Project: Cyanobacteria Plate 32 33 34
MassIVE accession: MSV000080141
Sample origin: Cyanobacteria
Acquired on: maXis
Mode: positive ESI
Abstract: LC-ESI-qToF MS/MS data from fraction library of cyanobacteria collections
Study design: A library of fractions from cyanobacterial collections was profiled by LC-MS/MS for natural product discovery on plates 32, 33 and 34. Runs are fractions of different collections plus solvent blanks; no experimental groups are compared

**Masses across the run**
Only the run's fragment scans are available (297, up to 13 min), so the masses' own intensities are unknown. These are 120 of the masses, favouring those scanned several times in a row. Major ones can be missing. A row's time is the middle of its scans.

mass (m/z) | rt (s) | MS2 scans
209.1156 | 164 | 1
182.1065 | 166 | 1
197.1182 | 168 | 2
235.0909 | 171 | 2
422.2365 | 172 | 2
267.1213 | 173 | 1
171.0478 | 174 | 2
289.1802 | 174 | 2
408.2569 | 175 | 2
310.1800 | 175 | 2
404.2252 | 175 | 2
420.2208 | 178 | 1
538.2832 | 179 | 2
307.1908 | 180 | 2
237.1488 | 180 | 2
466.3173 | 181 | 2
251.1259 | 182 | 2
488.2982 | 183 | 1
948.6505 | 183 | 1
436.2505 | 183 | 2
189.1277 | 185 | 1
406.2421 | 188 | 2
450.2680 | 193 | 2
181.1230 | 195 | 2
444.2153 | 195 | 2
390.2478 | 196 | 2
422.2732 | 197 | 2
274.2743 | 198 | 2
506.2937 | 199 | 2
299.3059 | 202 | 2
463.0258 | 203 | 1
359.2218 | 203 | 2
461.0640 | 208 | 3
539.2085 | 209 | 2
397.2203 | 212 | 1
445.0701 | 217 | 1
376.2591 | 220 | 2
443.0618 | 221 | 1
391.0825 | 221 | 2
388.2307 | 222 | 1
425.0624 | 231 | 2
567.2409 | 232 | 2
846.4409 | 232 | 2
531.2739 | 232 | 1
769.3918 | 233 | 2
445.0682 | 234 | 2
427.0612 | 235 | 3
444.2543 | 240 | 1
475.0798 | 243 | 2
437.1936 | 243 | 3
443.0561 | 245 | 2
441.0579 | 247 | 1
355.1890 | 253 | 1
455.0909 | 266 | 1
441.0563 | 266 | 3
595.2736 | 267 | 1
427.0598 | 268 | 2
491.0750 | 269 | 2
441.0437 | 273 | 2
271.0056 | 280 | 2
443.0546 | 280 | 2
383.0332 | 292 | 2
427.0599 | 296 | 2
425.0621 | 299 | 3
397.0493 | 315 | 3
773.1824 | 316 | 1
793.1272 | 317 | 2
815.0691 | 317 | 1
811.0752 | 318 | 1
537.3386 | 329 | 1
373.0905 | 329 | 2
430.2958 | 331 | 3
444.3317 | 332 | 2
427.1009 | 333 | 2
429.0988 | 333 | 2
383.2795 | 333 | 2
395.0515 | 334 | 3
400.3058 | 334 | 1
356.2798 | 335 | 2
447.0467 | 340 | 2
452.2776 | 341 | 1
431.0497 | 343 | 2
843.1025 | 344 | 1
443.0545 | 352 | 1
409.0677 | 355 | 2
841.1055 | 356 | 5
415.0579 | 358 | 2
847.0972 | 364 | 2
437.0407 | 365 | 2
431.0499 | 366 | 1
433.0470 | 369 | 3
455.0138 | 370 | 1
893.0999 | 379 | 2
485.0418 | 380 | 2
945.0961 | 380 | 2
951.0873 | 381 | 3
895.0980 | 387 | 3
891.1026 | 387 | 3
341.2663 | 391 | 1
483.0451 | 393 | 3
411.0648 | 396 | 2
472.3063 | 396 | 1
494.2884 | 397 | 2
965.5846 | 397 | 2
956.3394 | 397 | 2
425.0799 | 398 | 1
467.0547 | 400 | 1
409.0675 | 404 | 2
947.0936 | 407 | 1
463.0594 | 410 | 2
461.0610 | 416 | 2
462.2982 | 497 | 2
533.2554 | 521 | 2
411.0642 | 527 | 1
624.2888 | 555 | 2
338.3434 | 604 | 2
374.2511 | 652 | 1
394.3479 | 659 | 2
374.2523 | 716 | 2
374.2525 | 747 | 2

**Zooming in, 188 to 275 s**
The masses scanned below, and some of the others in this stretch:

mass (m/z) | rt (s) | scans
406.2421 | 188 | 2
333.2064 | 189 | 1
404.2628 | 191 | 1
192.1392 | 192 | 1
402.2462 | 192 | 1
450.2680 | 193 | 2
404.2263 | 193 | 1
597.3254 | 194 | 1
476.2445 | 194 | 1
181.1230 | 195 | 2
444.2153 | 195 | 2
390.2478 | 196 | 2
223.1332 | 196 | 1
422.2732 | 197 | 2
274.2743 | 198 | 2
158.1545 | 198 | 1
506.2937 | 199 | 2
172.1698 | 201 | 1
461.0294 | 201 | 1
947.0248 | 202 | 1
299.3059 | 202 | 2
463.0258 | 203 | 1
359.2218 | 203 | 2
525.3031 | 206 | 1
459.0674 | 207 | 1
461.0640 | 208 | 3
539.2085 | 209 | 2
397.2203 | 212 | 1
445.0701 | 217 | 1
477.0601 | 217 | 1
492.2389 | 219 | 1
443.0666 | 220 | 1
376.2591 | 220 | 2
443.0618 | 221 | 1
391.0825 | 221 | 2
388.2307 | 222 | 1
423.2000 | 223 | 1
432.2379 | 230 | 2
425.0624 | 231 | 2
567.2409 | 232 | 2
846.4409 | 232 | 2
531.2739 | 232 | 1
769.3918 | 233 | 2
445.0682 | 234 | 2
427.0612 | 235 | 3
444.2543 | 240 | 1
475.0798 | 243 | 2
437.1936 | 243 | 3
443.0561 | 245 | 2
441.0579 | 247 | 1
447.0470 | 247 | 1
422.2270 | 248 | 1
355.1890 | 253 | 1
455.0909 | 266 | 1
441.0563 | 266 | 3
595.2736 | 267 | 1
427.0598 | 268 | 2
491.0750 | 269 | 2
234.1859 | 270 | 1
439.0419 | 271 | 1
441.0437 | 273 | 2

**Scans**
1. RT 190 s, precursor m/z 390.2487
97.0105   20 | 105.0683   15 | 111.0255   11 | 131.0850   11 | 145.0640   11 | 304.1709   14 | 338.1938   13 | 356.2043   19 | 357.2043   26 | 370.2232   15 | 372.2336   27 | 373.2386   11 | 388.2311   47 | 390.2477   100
Low-mass fragments fit 131.0850 C10H11+.

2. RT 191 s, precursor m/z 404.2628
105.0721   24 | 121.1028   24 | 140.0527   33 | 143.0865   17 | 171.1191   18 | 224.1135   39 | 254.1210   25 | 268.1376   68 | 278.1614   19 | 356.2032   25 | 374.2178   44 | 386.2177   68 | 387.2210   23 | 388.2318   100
Low-mass fragments fit 143.0865 C11H11+.

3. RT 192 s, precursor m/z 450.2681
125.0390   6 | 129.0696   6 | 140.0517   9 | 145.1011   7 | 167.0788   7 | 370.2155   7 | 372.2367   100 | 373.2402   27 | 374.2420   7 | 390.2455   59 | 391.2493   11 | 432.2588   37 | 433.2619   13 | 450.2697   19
C25H40NO4S+; most likely C25H39NO4S as [M+H]+. No structure assigned. Estimated probability 0.83.
Assigned peaks: 129.0696 C10H9+ | 145.1011 C11H13+ | 372.2367 C23H34NOS+ loss of C2H6O3 | 390.2455 C23H36NO2S+ loss of C2H4O2 | 432.2588 C25H38NO3S+ loss of H2O | 450.2697 precursor

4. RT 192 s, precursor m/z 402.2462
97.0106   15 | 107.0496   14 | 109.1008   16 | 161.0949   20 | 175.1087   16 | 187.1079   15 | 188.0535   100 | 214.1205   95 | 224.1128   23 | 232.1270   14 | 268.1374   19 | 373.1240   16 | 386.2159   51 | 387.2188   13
Low-mass fragments fit 109.1008 C8H13+, 107.0496 C7H7O+.

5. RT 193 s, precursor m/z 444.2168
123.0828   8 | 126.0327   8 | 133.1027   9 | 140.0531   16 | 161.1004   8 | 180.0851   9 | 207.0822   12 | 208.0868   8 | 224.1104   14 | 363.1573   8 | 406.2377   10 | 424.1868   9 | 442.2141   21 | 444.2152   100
No annotation.

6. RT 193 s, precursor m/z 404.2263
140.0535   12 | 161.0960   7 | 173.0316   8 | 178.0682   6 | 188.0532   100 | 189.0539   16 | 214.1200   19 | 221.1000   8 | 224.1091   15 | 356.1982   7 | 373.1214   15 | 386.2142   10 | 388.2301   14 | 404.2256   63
Unassigned.

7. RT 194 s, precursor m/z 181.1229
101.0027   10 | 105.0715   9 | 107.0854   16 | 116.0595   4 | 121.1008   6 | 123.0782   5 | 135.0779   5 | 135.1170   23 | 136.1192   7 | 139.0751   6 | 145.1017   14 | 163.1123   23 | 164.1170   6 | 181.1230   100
[M+H]+ of C11H16O2, probably Dihydroactinidiolide, CC1(C)CCCC2(C)OC(=O)C=C12. Estimated probability 0.72.
Candidates for C11H16O2 [M+H]+, with the chance of each: 72% Dihydroactinidiolide, CC1(C)CCCC2(C)OC(=O)C=C12 | 6% 3,6,6-trimethyl-4,5,7,7a-tetrahydro-1-benzofuran-2-one, CC1=C2CCC(C)(C)CC2OC1=O | 5% 3,4-dimethyl-1-oxaspiro[4.5]dec-3-en-2-one, CC1=C(C)C2(CCCCC2)OC1=O | 17% none of these
Assigned peaks: 107.0854 C8H11+ loss of C3H6O2 | 121.1008 C9H13+ loss of C2H4O2 | 135.1170 C10H15+ loss of CH2O2 | 139.0751 C8H11O2+ loss of C3H6 | 145.1017 C11H13+ loss of 2 H2O | 163.1123 C11H15O+ loss of H2O | 181.1230 precursor

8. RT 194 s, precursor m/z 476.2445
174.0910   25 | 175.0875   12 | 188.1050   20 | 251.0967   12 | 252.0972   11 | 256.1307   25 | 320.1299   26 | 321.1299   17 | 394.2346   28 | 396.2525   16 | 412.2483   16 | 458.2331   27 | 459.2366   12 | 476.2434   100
Mass differences fit H2O to 458.2331. Formula candidates: C24H39NNaO5S+ 0.11.

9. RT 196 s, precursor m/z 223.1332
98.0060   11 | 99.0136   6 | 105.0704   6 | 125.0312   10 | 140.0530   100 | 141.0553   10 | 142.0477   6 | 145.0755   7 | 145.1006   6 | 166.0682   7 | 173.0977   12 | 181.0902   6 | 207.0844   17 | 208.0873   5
Ion formula probably C13H19O3+. Some main peaks are unassigned, so the spectrum may be mixed.

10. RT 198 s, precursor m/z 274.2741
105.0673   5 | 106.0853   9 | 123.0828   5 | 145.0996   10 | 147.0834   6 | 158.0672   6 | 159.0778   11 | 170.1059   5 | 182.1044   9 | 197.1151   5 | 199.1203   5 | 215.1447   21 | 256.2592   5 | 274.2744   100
Ion formula probably C16H36NO2+.

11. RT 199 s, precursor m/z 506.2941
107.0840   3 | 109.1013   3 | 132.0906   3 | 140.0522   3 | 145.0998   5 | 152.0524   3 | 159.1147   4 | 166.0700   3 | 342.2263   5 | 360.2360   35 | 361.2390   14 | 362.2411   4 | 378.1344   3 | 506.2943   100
Ion formula probably C28H44NO5S+. A better scan would help confirm this. Estimated probability 0.81.
Assigned peaks: 109.1013 C8H13+ | 152.0524 C8H10NS+ | 166.0700 C5H12NO5+ | 360.2360 C22H34NOS+ | 378.1344 C19H24NO5S+ | 506.2943 precursor

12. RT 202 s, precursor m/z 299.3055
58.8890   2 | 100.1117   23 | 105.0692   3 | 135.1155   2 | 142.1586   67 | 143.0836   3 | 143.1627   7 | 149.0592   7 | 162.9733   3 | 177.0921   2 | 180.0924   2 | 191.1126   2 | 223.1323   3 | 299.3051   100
Formula candidates: C18H39N2O+ 0.54. If right, neutral C18H38N2O, [M+H]+. Assuming C18H39N2O+: assigned ions: 142.1586 C9H20N+, 105.0692 C8H9+, 100.1117 C6H14N+.

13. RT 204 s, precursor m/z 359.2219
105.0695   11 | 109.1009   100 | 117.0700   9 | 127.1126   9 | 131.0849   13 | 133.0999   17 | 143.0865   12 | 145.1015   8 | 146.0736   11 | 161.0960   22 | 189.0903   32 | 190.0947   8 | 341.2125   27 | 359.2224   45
Composition C22H31O4+; not identified further. Estimated probability 1.00.
Assigned peaks: 105.0695 C8H9+ | 109.1009 C8H13+ | 117.0700 C9H9+ | 127.1126 C8H15O+ | 131.0849 C10H11+ | 143.0865 C11H11+ | 145.1015 C11H13+ | 146.0736 C10H10O+• | 161.0960 C11H13O+ | 189.0903 C12H13O2+ | 341.2125 C22H29O3+ loss of H2O | 359.2224 precursor

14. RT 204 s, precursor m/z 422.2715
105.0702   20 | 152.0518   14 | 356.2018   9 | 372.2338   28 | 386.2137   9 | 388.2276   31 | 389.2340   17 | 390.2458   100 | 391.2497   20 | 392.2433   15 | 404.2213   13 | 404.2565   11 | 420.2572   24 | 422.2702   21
Mass differences fit CH4O to 390.2458. Low-mass fragments fit 105.0702 C8H9+.

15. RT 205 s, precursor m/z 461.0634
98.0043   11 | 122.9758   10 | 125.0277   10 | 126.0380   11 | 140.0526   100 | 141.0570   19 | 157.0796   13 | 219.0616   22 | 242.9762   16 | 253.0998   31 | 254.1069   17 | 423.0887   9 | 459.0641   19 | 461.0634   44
Formula candidates: C18H16F3N2O7S+ 0.18.

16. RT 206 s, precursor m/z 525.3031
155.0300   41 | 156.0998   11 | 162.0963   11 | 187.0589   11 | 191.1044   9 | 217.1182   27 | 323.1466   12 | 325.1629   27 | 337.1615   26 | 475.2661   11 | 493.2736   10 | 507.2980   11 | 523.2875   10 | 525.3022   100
Mass differences fit CH4O to 493.2736.

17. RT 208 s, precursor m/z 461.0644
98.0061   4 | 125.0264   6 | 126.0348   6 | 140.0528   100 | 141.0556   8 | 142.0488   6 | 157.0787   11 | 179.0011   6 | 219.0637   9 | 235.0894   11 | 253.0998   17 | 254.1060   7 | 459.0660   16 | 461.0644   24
Formula candidates: C17H15F2N2O11+ 0.18.

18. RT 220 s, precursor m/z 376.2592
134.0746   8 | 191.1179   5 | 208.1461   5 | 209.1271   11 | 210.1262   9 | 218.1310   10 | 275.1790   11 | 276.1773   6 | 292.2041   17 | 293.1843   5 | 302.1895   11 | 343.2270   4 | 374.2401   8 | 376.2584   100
Composition C21H34N3O3+; not identified further. Estimated probability 0.94. Likely class: Benzene and substituted derivatives.
Assigned peaks: 191.1179 C11H15N2O+ | 208.1461 C13H20O2+• | 209.1271 C11H17N2O2+ | 210.1262 C12H18O3+• | 218.1310 C14H18O2+• | 293.1843 C16H25N2O3+ loss of C5H9N | 302.1895 C19H26O3+• | 343.2270 C20H29N3O2+• | 376.2584 precursor

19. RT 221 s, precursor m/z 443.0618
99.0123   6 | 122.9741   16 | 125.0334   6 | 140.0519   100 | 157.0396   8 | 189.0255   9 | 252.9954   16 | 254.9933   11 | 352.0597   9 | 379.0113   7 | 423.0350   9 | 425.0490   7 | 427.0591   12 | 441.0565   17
Formula candidates: C19H15ClF3N2O5+ 0.18.

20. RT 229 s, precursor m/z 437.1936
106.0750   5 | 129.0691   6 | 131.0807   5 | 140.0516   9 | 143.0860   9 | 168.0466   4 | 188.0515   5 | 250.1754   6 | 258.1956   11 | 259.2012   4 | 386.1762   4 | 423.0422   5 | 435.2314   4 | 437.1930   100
Ion formula probably C24H30NaO6+. A better scan would help confirm this.

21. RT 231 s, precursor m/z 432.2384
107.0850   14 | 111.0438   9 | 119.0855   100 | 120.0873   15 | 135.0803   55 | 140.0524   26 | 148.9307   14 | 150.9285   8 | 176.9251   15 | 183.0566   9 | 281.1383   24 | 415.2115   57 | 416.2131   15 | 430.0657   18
Ion formula probably C24H34NO6+. Estimated probability 0.87.
Assigned peaks: 107.0850 C8H11+ | 111.0438 C6H7O2+ | 119.0855 C9H11+ | 135.0803 C9H11O+ | 281.1383 C15H21O5+ | 415.2115 C24H31O6+ loss of NH3

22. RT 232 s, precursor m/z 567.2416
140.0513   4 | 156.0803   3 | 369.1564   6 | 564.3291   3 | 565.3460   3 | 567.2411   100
Ion formula probably C26H40NaO12+. Another ion of the same compound would help confirm this.

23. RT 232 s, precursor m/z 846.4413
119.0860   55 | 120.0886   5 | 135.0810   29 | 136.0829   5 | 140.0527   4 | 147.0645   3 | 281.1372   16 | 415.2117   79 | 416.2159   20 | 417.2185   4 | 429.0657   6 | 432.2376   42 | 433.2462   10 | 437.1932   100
Ion formula probably C48H64NO12+. Another ion of the same compound would help confirm this. Estimated probability 0.69.
Assigned peaks: 119.0860 C9H11+ | 135.0810 C9H11O+ | 281.1372 C15H21O5+ | 415.2117 C24H31O6+ | 432.2376 C24H34NO6+ | 433.2462 C24H35NO6+• | 437.1932 C26H29O6+

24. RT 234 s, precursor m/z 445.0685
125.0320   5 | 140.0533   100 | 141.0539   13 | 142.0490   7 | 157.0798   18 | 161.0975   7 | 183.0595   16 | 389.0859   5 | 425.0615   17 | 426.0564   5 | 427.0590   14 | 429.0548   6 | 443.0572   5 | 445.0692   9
Mass differences fit H2O to 427.0590, HF to 425.0615. Formula candidates: C18H16F3N2O6S+ 0.21; C17H18FN2O9S+ 0.21.

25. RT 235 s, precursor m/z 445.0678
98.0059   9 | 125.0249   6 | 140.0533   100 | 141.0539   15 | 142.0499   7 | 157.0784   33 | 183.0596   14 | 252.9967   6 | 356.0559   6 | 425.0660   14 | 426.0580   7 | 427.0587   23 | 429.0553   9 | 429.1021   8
Mass differences fit H2O to 427.0587. Low-mass fragments fit 142.0499 C6H8NO3+. Formula candidates: C18H16F3N2O6S+ 0.21.

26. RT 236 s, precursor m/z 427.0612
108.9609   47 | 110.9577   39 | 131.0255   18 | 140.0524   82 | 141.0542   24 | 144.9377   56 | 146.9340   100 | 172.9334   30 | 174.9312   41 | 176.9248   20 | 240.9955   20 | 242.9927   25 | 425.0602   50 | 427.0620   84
No annotation.

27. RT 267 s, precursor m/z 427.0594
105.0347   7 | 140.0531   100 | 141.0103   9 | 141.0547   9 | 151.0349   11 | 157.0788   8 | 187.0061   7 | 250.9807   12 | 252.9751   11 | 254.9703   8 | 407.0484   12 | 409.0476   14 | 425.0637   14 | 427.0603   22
Mass differences fit H2O to 409.0476. Formula candidates: C18H14F3N2O5S+ 0.23.

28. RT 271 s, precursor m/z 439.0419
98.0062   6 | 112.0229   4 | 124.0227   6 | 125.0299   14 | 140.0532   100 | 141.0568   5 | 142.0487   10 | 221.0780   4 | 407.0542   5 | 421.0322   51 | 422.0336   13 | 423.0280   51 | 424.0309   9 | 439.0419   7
C17H22Cl3N2O3S+; most likely C17H21Cl3N2O3S as [M+H]+. No structure assigned. Estimated probability 0.81.
Assigned peaks: 98.0062 C4H4NS+ | 125.0299 C6H7NS+• | 142.0487 C6H8NO3+ | 421.0322 C17H20Cl3N2O2S+ loss of H2O | 439.0419 precursor

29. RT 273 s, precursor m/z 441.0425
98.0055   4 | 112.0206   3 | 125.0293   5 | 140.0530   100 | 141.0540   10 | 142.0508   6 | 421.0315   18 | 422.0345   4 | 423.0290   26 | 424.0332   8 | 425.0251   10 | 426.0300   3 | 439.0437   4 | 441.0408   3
Low-mass fragments fit 142.0508 C6H8NO3+. Formula candidates: C17H17N2O8S2+ 0.32.

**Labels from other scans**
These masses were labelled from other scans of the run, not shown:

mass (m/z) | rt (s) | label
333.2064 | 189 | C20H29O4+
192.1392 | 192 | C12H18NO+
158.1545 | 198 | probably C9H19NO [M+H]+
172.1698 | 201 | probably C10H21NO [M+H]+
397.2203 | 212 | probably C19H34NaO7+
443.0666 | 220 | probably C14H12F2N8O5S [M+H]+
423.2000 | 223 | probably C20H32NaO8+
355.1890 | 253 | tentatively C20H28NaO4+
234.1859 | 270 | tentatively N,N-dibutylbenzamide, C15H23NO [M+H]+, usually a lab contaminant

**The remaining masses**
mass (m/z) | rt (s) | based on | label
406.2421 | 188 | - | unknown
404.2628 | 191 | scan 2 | unknown
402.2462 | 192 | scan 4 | unknown
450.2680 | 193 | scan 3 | probably C25H39NO4S [M+H]+
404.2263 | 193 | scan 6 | unknown
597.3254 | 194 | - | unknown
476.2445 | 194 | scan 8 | unknown
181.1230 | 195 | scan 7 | likely Dihydroactinidiolide, C11H16O2 [M+H]+
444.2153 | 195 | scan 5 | unknown
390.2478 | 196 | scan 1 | unknown
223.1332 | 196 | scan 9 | tentatively C13H19O3+ (the spectrum may be mixed)
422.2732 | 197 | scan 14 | unknown
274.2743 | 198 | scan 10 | tentatively C16H36NO2+
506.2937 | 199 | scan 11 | tentatively C28H44NO5S+
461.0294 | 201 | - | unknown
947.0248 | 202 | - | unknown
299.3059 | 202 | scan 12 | unknown
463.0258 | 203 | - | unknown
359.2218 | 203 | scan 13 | C22H31O4+
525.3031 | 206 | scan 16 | unknown
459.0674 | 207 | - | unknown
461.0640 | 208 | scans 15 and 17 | unknown
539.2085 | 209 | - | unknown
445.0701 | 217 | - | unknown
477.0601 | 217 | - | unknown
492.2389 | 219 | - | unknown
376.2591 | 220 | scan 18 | C21H34N3O3+
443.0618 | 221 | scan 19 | unknown
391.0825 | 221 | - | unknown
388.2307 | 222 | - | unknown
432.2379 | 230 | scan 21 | tentatively C24H34NO6+
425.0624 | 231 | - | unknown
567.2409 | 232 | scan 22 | tentatively C26H40NaO12+
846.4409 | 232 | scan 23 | tentatively C48H64NO12+
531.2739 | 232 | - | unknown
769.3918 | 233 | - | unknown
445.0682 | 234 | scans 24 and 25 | unknown
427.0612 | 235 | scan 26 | unknown
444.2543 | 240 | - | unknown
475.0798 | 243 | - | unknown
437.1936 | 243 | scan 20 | tentatively C24H30NaO6+
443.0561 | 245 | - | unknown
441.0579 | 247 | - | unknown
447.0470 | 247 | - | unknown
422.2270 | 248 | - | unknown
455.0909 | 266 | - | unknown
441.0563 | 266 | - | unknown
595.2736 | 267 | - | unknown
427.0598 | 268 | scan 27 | unknown
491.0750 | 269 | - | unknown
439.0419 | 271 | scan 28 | probably C17H21Cl3N2O3S [M+H]+
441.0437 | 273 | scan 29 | unknown